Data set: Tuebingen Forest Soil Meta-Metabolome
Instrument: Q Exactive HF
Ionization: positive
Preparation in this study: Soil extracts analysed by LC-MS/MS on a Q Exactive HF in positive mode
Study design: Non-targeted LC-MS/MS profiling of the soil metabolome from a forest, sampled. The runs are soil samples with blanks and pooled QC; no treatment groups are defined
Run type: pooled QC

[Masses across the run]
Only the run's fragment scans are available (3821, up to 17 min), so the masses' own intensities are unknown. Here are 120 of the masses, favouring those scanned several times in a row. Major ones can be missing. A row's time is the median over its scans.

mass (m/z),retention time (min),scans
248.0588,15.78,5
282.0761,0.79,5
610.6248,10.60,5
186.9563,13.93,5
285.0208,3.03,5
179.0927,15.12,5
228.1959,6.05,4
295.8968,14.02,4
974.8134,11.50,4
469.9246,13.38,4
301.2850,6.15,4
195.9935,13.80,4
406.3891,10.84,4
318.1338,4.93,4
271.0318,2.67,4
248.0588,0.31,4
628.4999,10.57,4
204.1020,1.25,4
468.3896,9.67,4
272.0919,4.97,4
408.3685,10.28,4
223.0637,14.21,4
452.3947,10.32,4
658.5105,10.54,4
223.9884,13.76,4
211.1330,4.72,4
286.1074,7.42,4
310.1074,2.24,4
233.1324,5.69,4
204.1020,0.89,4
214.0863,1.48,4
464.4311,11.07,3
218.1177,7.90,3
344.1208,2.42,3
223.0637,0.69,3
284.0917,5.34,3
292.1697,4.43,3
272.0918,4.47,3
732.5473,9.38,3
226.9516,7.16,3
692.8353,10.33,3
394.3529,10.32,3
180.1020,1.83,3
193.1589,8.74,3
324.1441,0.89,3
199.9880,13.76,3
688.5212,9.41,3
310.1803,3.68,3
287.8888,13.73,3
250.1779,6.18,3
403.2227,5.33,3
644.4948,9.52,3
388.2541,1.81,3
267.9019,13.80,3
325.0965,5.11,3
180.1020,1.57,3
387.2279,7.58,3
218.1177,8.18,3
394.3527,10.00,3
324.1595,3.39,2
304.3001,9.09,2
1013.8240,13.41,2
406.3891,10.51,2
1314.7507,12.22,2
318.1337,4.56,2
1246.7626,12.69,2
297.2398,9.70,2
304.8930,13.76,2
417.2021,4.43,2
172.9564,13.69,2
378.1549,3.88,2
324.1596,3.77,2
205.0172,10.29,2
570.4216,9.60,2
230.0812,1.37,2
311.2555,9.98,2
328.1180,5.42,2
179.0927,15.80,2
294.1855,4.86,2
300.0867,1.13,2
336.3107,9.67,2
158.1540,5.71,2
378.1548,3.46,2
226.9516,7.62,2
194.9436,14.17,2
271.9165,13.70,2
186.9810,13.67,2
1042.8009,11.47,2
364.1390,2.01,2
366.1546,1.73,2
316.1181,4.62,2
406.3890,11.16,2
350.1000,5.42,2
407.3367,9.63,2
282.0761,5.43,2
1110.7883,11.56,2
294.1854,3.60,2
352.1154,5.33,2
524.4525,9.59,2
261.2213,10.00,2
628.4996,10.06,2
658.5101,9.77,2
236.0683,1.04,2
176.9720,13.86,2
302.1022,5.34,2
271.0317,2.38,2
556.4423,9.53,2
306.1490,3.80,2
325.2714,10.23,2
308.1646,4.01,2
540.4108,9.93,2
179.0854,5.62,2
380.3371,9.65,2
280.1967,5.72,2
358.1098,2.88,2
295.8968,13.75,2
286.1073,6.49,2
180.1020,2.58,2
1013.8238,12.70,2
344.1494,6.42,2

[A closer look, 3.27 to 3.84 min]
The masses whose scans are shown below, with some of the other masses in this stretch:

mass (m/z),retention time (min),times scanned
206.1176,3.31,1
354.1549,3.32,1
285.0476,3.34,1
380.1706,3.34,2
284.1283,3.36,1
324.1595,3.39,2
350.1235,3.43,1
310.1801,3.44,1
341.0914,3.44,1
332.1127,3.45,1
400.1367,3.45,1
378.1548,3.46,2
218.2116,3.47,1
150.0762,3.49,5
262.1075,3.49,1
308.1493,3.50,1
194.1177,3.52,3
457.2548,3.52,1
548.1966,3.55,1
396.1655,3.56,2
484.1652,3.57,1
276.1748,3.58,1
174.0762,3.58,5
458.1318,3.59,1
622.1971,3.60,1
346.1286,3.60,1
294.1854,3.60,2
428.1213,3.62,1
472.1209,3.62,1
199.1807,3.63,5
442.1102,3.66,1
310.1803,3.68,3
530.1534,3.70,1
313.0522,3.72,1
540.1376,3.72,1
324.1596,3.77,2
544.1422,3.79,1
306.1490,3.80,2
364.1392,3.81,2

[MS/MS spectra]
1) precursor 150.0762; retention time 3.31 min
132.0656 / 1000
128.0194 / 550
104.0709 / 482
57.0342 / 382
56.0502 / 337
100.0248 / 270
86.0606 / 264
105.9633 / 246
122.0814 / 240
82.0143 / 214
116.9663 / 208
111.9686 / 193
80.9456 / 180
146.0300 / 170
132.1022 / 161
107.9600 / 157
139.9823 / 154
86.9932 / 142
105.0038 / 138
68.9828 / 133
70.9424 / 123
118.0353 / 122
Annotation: Ion C5H12NO4+, likely [M+H]+ of C5H11NO4; structure open. Estimated probability 0.94.
Peak formulas, by exact mass: 56.0502 = C3H6N+ (loss of C2H6O4); 57.0342 = C3H5O+ (loss of C2H7NO3); 86.0606 = C4H8NO+ (loss of CH2O2 + H2O); 104.0709 = C4H10NO2+ (loss of CH2O2); 122.0814 = C4H12NO3+ (loss of CO); 132.0656 = C5H10NO3+ (loss of H2O)

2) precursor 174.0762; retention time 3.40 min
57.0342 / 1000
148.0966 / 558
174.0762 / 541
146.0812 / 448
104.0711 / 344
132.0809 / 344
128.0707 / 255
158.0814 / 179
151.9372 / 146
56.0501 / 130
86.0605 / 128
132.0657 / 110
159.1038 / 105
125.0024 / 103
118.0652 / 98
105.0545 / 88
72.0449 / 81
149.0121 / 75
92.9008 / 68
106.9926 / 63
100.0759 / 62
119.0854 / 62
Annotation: Composition C7H12NO4+; not identified further. Estimated probability 0.98.
Peak formulas, by exact mass: 56.0501 = C3H6N+; 57.0342 = C3H5O+; 72.0449 = C3H6NO+; 86.0605 = C4H8NO+ (loss of C3H4O3); 100.0759 = C5H10NO+ (loss of C2H2O3); 104.0711 = C4H10NO2+ (loss of C3H2O2); 105.0545 = C4H9O3+ (loss of C3H3NO); 128.0707 = C6H10NO2+ (loss of CH2O2); 132.0657 = C5H10NO3+ (loss of C2H2O); 146.0812 = C6H12NO3+ (loss of CO); 174.0762 = precursor

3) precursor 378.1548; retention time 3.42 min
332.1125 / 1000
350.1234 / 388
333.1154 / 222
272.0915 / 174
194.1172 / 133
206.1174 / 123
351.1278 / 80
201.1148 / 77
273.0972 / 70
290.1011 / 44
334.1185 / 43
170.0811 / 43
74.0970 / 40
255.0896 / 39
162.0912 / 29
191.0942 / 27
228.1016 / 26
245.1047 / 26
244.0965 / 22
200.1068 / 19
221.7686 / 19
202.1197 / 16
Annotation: Tentative composition C19H24NO7+. Estimated probability 0.75.
Peak formulas, by exact mass: 74.0970 = C4H12N+; 170.0811 = C8H12NO3+; 194.1172 = C11H16NO2+; 206.1174 = C12H16NO2+; 272.0915 = C15H14NO4+; 332.1125 = C17H18NO6+ (loss of C2H6O); 350.1234 = C17H20NO7+ (loss of C2H4)

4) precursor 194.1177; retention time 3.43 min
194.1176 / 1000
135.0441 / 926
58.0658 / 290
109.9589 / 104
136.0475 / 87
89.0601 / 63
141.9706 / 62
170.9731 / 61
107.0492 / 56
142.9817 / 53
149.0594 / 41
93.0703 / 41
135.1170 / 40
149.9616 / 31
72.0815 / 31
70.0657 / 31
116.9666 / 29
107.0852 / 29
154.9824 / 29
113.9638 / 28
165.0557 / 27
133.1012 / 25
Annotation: Composition C11H16NO2+; not identified further. Estimated probability 0.99.
Structure candidates for C11H16NO2 [M]+, most likely first: (4-carboxyphenyl)methyl-trimethylazanium, C[N+](C)(C)Cc1ccc(C(=O)O)cc1 (0.15); C[N+](C)(C)CC(=O)c1ccc(O)cc1 (in silico) (0.07); other (0.78)
Peak formulas, by exact mass: 58.0658 = C3H8N+; 93.0703 = C7H9+; 107.0492 = C7H7O+ (loss of C4H9NO); 135.0441 = C8H7O2+ (loss of C3H9N); 135.1170 = C10H15+ (loss of CHNO2); 149.0594 = C9H9O2+ (loss of C2H7N); 194.1176 = precursor

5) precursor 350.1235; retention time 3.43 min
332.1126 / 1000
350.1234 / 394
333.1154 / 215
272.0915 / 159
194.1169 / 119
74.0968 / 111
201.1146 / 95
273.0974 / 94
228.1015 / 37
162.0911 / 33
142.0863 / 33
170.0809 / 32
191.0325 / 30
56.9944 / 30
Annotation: Tentative composition C17H20NO7+. This ion alone may not settle the call. Estimated probability 0.73.
Peak formulas, by exact mass: 74.0968 = C4H12N+; 272.0915 = C15H14NO4+ (loss of C2H6O3); 273.0974 = C12H17O7+ (loss of C5H3N); 332.1126 = C17H18NO6+ (loss of H2O); 350.1234 = precursor

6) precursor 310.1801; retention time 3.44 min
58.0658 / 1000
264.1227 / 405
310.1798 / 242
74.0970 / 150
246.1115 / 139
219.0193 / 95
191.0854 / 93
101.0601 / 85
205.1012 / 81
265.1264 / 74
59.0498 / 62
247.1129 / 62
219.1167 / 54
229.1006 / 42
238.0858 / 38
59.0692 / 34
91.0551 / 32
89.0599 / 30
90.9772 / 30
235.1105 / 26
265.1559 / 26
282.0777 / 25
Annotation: Composition C20H24NO2+; not identified further. Estimated probability 0.91.
Peak formulas, by exact mass: 58.0658 = C3H8N+; 59.0498 = C3H7O+; 74.0970 = C4H12N+; 101.0601 = C5H9O2+; 191.0854 = C15H11+; 205.1012 = C16H13+; 219.1167 = C17H15+ (loss of C3H9NO2); 310.1798 = precursor

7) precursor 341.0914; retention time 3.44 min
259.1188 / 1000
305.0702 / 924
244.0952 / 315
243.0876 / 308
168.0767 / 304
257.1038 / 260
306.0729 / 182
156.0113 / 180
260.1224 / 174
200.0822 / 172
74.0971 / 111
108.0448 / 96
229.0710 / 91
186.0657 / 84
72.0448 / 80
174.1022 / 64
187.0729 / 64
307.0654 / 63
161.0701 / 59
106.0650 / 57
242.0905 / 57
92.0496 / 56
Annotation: Ion C13H17N4O5S+, likely [M+H]+ of C13H16N4O5S; structure open. Estimated probability 0.97.
Peak formulas, by exact mass: 72.0448 = C3H6NO+; 74.0971 = C4H12N+; 92.0496 = C6H6N+; 106.0650 = C7H8N+; 108.0448 = C6H6NO+; 156.0113 = C6H6NO2S+; 168.0767 = C7H10N3O2+; 174.1022 = C10H12N3+; 186.0657 = C10H8N3O+; 200.0822 = C11H10N3O+; 243.0876 = C12H11N4O2+; 244.0952 = C12H12N4O2+•; 257.1038 = C13H13N4O2+; 259.1188 = C13H15N4O2+ (loss of H2O3S); 305.0702 = C13H13N4O3S+ (loss of 2 H2O)

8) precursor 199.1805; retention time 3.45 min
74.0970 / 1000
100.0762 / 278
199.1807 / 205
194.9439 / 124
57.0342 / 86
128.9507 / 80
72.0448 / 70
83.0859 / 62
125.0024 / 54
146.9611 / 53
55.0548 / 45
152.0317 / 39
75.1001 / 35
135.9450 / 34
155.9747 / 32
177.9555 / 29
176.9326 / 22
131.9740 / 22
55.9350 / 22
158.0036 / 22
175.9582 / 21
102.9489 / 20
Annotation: Ion C11H23N2O+, likely [M+H]+ of C11H22N2O; structure open. Estimated probability 0.98. Likely class: Organic carbonic acids and derivatives.
Structure candidates for C11H22N2O [M+H]+, most likely first: 3-cyclohexyl-1,1-diethylurea, CCN(CC)C(=O)NC1CCCCC1 (0.45); other (0.55)
Peak formulas, by exact mass: 55.0548 = C4H7+; 57.0342 = C3H5O+; 72.0448 = C3H6NO+; 74.0970 = C4H12N+; 83.0859 = C6H11+; 100.0762 = C5H10NO+ (loss of C6H13N); 199.1807 = precursor

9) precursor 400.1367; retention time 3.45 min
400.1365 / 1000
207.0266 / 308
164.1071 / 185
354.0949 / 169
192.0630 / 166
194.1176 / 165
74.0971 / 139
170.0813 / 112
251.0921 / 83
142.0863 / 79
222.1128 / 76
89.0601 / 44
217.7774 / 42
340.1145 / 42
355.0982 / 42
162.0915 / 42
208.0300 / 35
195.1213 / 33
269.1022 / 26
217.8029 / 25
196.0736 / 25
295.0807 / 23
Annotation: Tentative composition C19H23NNaO7+. This ion alone may not settle the call. Estimated probability 0.74.
Peak formulas, by exact mass: 74.0971 = C4H12N+; 89.0601 = C4H9O2+; 142.0863 = C7H12NO2+; 162.0915 = C10H12NO+; 164.1071 = C10H14NO+; 170.0813 = C8H12NO3+; 192.0630 = C8H11NNaO3+; 194.1176 = C11H16NO2+; 196.0736 = C11H11NNaO+; 207.0266 = C8H8NaO5+; 222.1128 = C12H16NO3+; 251.0921 = C13H15O5+; 269.1022 = C13H17O6+; 295.0807 = C14H15O7+; 354.0949 = C17H17NNaO6+ (loss of C2H6O); 400.1365 = precursor

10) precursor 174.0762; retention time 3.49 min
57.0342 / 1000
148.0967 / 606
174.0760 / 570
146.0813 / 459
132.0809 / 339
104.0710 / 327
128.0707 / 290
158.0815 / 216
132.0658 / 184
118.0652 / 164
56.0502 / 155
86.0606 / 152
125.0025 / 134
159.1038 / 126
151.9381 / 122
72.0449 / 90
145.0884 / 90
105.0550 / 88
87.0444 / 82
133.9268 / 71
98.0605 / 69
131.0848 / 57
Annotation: Composition C7H12NO4+; not identified further. Estimated probability 0.98.
Peak formulas, by exact mass: 56.0502 = C3H6N+; 57.0342 = C3H5O+; 72.0449 = C3H6NO+; 86.0606 = C4H8NO+ (loss of C3H4O3); 87.0444 = C4H7O2+ (loss of C3H5NO2); 98.0605 = C5H8NO+ (loss of C2H4O3); 104.0710 = C4H10NO2+ (loss of C3H2O2); 105.0550 = C4H9O3+ (loss of C3H3NO); 128.0707 = C6H10NO2+ (loss of CH2O2); 132.0658 = C5H10NO3+ (loss of C2H2O); 146.0813 = C6H12NO3+ (loss of CO); 174.0760 = precursor

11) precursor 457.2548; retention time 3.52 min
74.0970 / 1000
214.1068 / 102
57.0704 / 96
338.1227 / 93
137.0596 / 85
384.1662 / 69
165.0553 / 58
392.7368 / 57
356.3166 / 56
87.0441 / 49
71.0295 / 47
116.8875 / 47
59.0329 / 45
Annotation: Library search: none. Formula candidates: C22H37N2O8+, score 0.33. Fragments with one fitting formula: 74.0970 C4H12N+, 57.0704 C4H9+.

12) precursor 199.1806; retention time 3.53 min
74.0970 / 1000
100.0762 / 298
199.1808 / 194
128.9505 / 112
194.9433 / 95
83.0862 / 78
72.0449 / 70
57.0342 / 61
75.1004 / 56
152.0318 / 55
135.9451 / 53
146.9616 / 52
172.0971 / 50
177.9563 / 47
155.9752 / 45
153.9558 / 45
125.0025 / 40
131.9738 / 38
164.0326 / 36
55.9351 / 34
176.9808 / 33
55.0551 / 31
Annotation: Ion C11H23N2O+, likely [M+H]+ of C11H22N2O; structure open. Estimated probability 0.97. Likely class: Organic carbonic acids and derivatives.
Structure candidates for C11H22N2O [M+H]+, most likely first: 3-cyclohexyl-1,1-diethylurea, CCN(CC)C(=O)NC1CCCCC1 (0.45); other (0.55)
Peak formulas, by exact mass: 57.0342 = C3H5O+; 72.0449 = C3H6NO+; 74.0970 = C4H12N+; 83.0862 = C6H11+; 100.0762 = C5H10NO+ (loss of C6H13N); 199.1808 = precursor

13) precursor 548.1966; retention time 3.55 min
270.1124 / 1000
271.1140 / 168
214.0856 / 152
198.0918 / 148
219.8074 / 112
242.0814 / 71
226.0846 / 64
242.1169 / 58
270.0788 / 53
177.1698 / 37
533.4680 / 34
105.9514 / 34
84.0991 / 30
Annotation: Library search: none. Formula: undetermined.

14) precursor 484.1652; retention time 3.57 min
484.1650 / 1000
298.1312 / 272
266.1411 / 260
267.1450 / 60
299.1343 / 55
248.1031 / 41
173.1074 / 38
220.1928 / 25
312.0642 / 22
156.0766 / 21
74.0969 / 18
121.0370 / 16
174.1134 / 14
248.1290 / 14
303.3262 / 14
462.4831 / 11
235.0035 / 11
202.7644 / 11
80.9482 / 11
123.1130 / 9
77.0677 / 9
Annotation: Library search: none. Formula candidates: C23H26N5O5S+, score 0.11. Fragments with one fitting formula: 173.1074 C11H13N2+, 156.0766 C6H10N3O2+, 74.0969 C4H12N+.

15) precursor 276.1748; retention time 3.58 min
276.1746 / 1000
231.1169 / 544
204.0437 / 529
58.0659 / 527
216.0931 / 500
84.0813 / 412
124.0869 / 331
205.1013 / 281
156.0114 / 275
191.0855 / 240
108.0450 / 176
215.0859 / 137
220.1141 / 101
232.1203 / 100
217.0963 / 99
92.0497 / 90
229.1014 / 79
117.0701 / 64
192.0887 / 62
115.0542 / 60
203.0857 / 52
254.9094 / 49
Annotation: Ion C20H22N+, likely [M+H]+ of C20H21N; structure open. Estimated probability 0.93.
Structure candidates, most likely first: cyclobenzaprine, CN(C)CCC=C1c2ccccc2C=Cc2ccccc21 as [M+H]+ (0.17); CN(C)CCC=C1C=c2ccccc2=Cc2ccccc21 as [M+H]+ (0.04); E-10-Hydroxyamitriptyline, CN(C)CCC=C1c2ccccc2CC(O)c2ccccc21 as [M+H-H2O]+ (0.04); other (0.75)
Peak formulas, by exact mass: 58.0659 = C3H8N+; 84.0813 = C5H10N+; 92.0497 = C6H6N+; 115.0542 = C9H7+; 117.0701 = C9H9+; 191.0855 = C15H11+ (loss of C5H11N); 203.0857 = C16H11+ (loss of C4H11N); 205.1013 = C16H13+ (loss of C4H9N); 216.0931 = C17H12+•; 231.1169 = C18H15+ (loss of C2H7N); 276.1746 = precursor

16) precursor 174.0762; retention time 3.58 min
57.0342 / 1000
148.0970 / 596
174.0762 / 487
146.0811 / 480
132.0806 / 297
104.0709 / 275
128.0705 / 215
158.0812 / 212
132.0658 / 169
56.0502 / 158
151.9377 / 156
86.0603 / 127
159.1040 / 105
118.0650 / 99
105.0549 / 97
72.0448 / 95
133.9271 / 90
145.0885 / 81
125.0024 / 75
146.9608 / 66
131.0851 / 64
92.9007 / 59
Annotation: Composition C7H12NO4+; not identified further. Estimated probability 0.98.
Peak formulas, by exact mass: 56.0502 = C3H6N+; 57.0342 = C3H5O+; 72.0448 = C3H6NO+; 86.0603 = C4H8NO+ (loss of C3H4O3); 104.0709 = C4H10NO2+ (loss of C3H2O2); 105.0549 = C4H9O3+ (loss of C3H3NO); 128.0705 = C6H10NO2+ (loss of CH2O2); 132.0658 = C5H10NO3+ (loss of C2H2O); 146.0811 = C6H12NO3+ (loss of CO); 174.0762 = precursor

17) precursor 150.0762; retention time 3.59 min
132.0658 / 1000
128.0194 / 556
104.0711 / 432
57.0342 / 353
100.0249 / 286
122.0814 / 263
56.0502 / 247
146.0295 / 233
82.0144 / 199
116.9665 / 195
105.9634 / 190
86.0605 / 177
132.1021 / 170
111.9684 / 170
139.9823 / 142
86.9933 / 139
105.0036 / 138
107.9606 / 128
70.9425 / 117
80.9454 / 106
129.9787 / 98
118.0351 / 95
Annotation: Ion C5H12NO4+, likely [M+H]+ of C5H11NO4; structure open. Estimated probability 0.94.
Peak formulas, by exact mass: 56.0502 = C3H6N+ (loss of C2H6O4); 57.0342 = C3H5O+ (loss of C2H7NO3); 86.0605 = C4H8NO+ (loss of CH2O2 + H2O); 104.0711 = C4H10NO2+ (loss of CH2O2); 122.0814 = C4H12NO3+ (loss of CO); 132.0658 = C5H10NO3+ (loss of H2O)

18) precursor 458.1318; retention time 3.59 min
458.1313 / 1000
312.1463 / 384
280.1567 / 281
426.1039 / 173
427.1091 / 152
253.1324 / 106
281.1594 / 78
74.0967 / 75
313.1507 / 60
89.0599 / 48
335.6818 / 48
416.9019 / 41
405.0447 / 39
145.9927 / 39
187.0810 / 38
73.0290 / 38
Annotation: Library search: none. Formula: undetermined. Fragments with one fitting formula: 89.0599 C4H9O2+, 74.0967 C4H12N+.

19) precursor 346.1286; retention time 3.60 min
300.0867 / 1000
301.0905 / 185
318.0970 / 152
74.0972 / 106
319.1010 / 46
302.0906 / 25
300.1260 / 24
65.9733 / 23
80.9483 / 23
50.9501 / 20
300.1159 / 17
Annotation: Ion C18H20NO6+, likely [M+H]+ of C18H19NO6; structure open. Estimated probability 0.93.
Peak formulas, by exact mass: 74.0972 = C4H12N+; 300.0867 = C16H14NO5+ (loss of C2H6O); 318.0970 = C16H16NO6+ (loss of C2H4)

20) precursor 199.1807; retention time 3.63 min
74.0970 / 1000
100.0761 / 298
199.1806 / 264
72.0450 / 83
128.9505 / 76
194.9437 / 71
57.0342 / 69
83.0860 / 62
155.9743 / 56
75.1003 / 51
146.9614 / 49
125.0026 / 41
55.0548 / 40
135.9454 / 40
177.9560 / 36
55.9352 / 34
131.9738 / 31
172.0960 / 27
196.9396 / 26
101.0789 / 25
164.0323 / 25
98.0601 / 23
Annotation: Ion C11H23N2O+, likely [M+H]+ of C11H22N2O; structure open. Estimated probability 0.97. Likely class: Organic carbonic acids and derivatives.
Structure candidates for C11H22N2O [M+H]+, most likely first: 3-cyclohexyl-1,1-diethylurea, CCN(CC)C(=O)NC1CCCCC1 (0.45); other (0.55)
Peak formulas, by exact mass: 55.0548 = C4H7+; 57.0342 = C3H5O+; 72.0450 = C3H6NO+; 74.0970 = C4H12N+; 83.0860 = C6H11+; 100.0761 = C5H10NO+ (loss of C6H13N); 199.1806 = precursor

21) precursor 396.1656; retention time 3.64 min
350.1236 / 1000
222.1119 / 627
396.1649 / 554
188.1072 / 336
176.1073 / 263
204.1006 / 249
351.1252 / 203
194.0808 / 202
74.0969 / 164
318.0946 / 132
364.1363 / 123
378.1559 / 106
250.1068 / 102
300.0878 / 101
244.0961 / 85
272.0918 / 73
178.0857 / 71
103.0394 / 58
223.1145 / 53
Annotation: Composition C19H26NO8+; not identified further. Estimated probability 0.96.
Peak formulas, by exact mass: 74.0969 = C4H12N+; 103.0394 = C4H7O3+; 176.1073 = C11H14NO+; 178.0857 = C10H12NO2+; 188.1072 = C12H14NO+; 194.0808 = C10H12NO3+; 222.1119 = C12H16NO3+; 250.1068 = C13H16NO4+; 300.0878 = C16H14NO5+; 350.1236 = C17H20NO7+ (loss of C2H6O); 378.1559 = C19H24NO7+ (loss of H2O); 396.1649 = precursor

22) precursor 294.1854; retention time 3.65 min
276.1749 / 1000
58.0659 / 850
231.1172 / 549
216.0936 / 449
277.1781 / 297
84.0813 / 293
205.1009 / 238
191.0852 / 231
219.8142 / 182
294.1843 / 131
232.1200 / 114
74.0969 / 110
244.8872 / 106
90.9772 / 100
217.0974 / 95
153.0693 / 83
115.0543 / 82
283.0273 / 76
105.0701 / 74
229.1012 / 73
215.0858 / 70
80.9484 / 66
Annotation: Ion C20H24NO+, likely [M+H]+ of C20H23NO; structure open. Estimated probability 0.97. Likely class: Dibenzocycloheptenes.
Structure candidates for C20H23NO [M+H]+, most likely first: E-10-Hydroxyamitriptyline, CN(C)CCC=C1c2ccccc2CC(O)c2ccccc21 (0.55); CN(C)CCCC1(O)c2ccccc2C=Cc2ccccc21 (0.05); other (0.40)
Peak formulas, by exact mass: 58.0659 = C3H8N+; 74.0969 = C4H12N+; 84.0813 = C5H10N+; 105.0701 = C8H9+; 115.0543 = C9H7+; 153.0693 = C12H9+; 191.0852 = C15H11+; 205.1009 = C16H13+ (loss of C4H11NO); 216.0936 = C17H12+•; 231.1172 = C18H15+; 276.1749 = C20H22N+ (loss of H2O); 294.1843 = precursor

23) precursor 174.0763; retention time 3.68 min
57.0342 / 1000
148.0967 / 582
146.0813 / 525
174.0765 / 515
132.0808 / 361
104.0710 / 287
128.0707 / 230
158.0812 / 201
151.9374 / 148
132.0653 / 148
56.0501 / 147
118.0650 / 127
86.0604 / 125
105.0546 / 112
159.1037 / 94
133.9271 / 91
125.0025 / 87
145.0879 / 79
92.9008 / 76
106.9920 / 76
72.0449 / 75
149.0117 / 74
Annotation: Composition C7H12NO4+; not identified further. Estimated probability 0.98.
Peak formulas, by exact mass: 56.0501 = C3H6N+; 57.0342 = C3H5O+; 72.0449 = C3H6NO+; 86.0604 = C4H8NO+ (loss of C3H4O3); 104.0710 = C4H10NO2+ (loss of C3H2O2); 105.0546 = C4H9O3+ (loss of C3H3NO); 128.0707 = C6H10NO2+ (loss of CH2O2); 132.0653 = C5H10NO3+ (loss of C2H2O); 146.0813 = C6H12NO3+ (loss of CO); 174.0765 = precursor

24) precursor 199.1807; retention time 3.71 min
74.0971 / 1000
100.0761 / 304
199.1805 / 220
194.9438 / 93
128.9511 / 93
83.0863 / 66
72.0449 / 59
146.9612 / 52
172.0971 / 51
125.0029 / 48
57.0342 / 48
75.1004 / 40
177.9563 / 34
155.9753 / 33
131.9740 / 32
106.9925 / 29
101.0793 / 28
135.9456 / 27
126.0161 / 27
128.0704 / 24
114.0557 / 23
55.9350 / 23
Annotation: Ion C11H23N2O+, likely [M+H]+ of C11H22N2O; structure open. Estimated probability 0.97. Likely class: Organic carbonic acids and derivatives.
Structure candidates for C11H22N2O [M+H]+, most likely first: 3-cyclohexyl-1,1-diethylurea, CCN(CC)C(=O)NC1CCCCC1 (0.45); other (0.55)
Peak formulas, by exact mass: 57.0342 = C3H5O+; 72.0449 = C3H6NO+; 74.0971 = C4H12N+; 83.0863 = C6H11+; 100.0761 = C5H10NO+ (loss of C6H13N); 199.1805 = precursor

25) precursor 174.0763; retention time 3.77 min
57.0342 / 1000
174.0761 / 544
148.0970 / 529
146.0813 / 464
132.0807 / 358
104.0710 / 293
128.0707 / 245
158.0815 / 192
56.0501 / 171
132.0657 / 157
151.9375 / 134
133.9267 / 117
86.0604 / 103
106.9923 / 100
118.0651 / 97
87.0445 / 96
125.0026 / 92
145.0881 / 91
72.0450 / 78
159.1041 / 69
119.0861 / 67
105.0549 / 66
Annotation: Composition C7H12NO4+; not identified further. Estimated probability 0.98.
Peak formulas, by exact mass: 56.0501 = C3H6N+; 57.0342 = C3H5O+; 72.0450 = C3H6NO+; 86.0604 = C4H8NO+ (loss of C3H4O3); 87.0445 = C4H7O2+ (loss of C3H5NO2); 104.0710 = C4H10NO2+ (loss of C3H2O2); 105.0549 = C4H9O3+ (loss of C3H3NO); 128.0707 = C6H10NO2+ (loss of CH2O2); 132.0657 = C5H10NO3+ (loss of C2H2O); 146.0813 = C6H12NO3+ (loss of CO); 174.0761 = precursor

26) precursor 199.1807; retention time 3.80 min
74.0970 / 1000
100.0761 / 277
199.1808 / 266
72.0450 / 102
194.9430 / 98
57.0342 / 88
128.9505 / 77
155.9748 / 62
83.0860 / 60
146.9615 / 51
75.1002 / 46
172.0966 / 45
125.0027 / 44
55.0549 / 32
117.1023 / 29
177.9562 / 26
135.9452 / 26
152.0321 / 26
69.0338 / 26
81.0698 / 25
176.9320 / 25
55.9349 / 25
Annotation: Ion C11H23N2O+, likely [M+H]+ of C11H22N2O; structure open. Estimated probability 0.97. Likely class: Organic carbonic acids and derivatives.
Structure candidates for C11H22N2O [M+H]+, most likely first: 3-cyclohexyl-1,1-diethylurea, CCN(CC)C(=O)NC1CCCCC1 (0.45); other (0.55)
Peak formulas, by exact mass: 57.0342 = C3H5O+; 72.0450 = C3H6NO+; 74.0970 = C4H12N+; 83.0860 = C6H11+; 100.0761 = C5H10NO+ (loss of C6H13N); 199.1808 = precursor

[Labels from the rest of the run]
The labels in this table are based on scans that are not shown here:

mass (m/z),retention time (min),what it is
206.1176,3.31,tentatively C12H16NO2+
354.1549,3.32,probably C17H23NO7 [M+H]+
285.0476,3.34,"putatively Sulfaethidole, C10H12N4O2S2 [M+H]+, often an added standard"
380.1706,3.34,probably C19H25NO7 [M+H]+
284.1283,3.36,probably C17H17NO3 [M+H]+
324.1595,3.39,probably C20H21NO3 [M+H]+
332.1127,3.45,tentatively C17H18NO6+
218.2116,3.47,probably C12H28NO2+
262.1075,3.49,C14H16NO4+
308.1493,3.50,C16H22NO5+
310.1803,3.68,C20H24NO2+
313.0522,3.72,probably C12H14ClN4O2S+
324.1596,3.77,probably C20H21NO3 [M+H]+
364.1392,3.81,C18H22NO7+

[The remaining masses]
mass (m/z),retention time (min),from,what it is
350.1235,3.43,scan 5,tentatively C17H20NO7+
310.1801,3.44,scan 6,C20H24NO2+
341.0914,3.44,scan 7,probably C13H16N4O5S [M+H]+
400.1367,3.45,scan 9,tentatively C19H23NNaO7+
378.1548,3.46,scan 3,tentatively C19H24NO7+
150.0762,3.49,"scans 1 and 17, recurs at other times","probably C5H11NO4 [M+H]+ (perhaps background, or a peak's tail)"
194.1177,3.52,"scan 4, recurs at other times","C11H16NO2+ (perhaps background, or a peak's tail)"
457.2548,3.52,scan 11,not assigned
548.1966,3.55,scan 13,not assigned
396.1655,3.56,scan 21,C19H26NO8+
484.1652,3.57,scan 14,not assigned
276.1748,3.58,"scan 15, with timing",probably [M+H-H2O]+ of the molecule that gives 294.1854 (C20H23NO)
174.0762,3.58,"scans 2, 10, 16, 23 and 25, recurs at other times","C7H12NO4+ (perhaps background, or a peak's tail)"
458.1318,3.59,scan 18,not assigned
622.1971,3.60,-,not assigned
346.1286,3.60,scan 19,probably C18H19NO6 [M+H]+
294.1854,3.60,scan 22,probably C20H23NO [M+H]+
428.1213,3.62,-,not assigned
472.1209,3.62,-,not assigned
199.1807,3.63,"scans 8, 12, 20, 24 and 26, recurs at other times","probably C11H22N2O [M+H]+ (perhaps background, or a peak's tail)"
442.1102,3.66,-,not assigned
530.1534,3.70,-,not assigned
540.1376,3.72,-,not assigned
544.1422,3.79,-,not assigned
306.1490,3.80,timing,probably [M+H-H2O]+ of the molecule that gives 324.1596 (C20H21NO3)

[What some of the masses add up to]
- At 3.60 min, 2 masses probably come from one molecule, C20H23NO: 294.1854 [M+H]+ and 276.1748 [M+H-H2O]+.
- At 3.77 min, 2 masses probably come from one molecule, C20H21NO3: 324.1596 [M+H]+ and 306.1490 [M+H-H2O]+.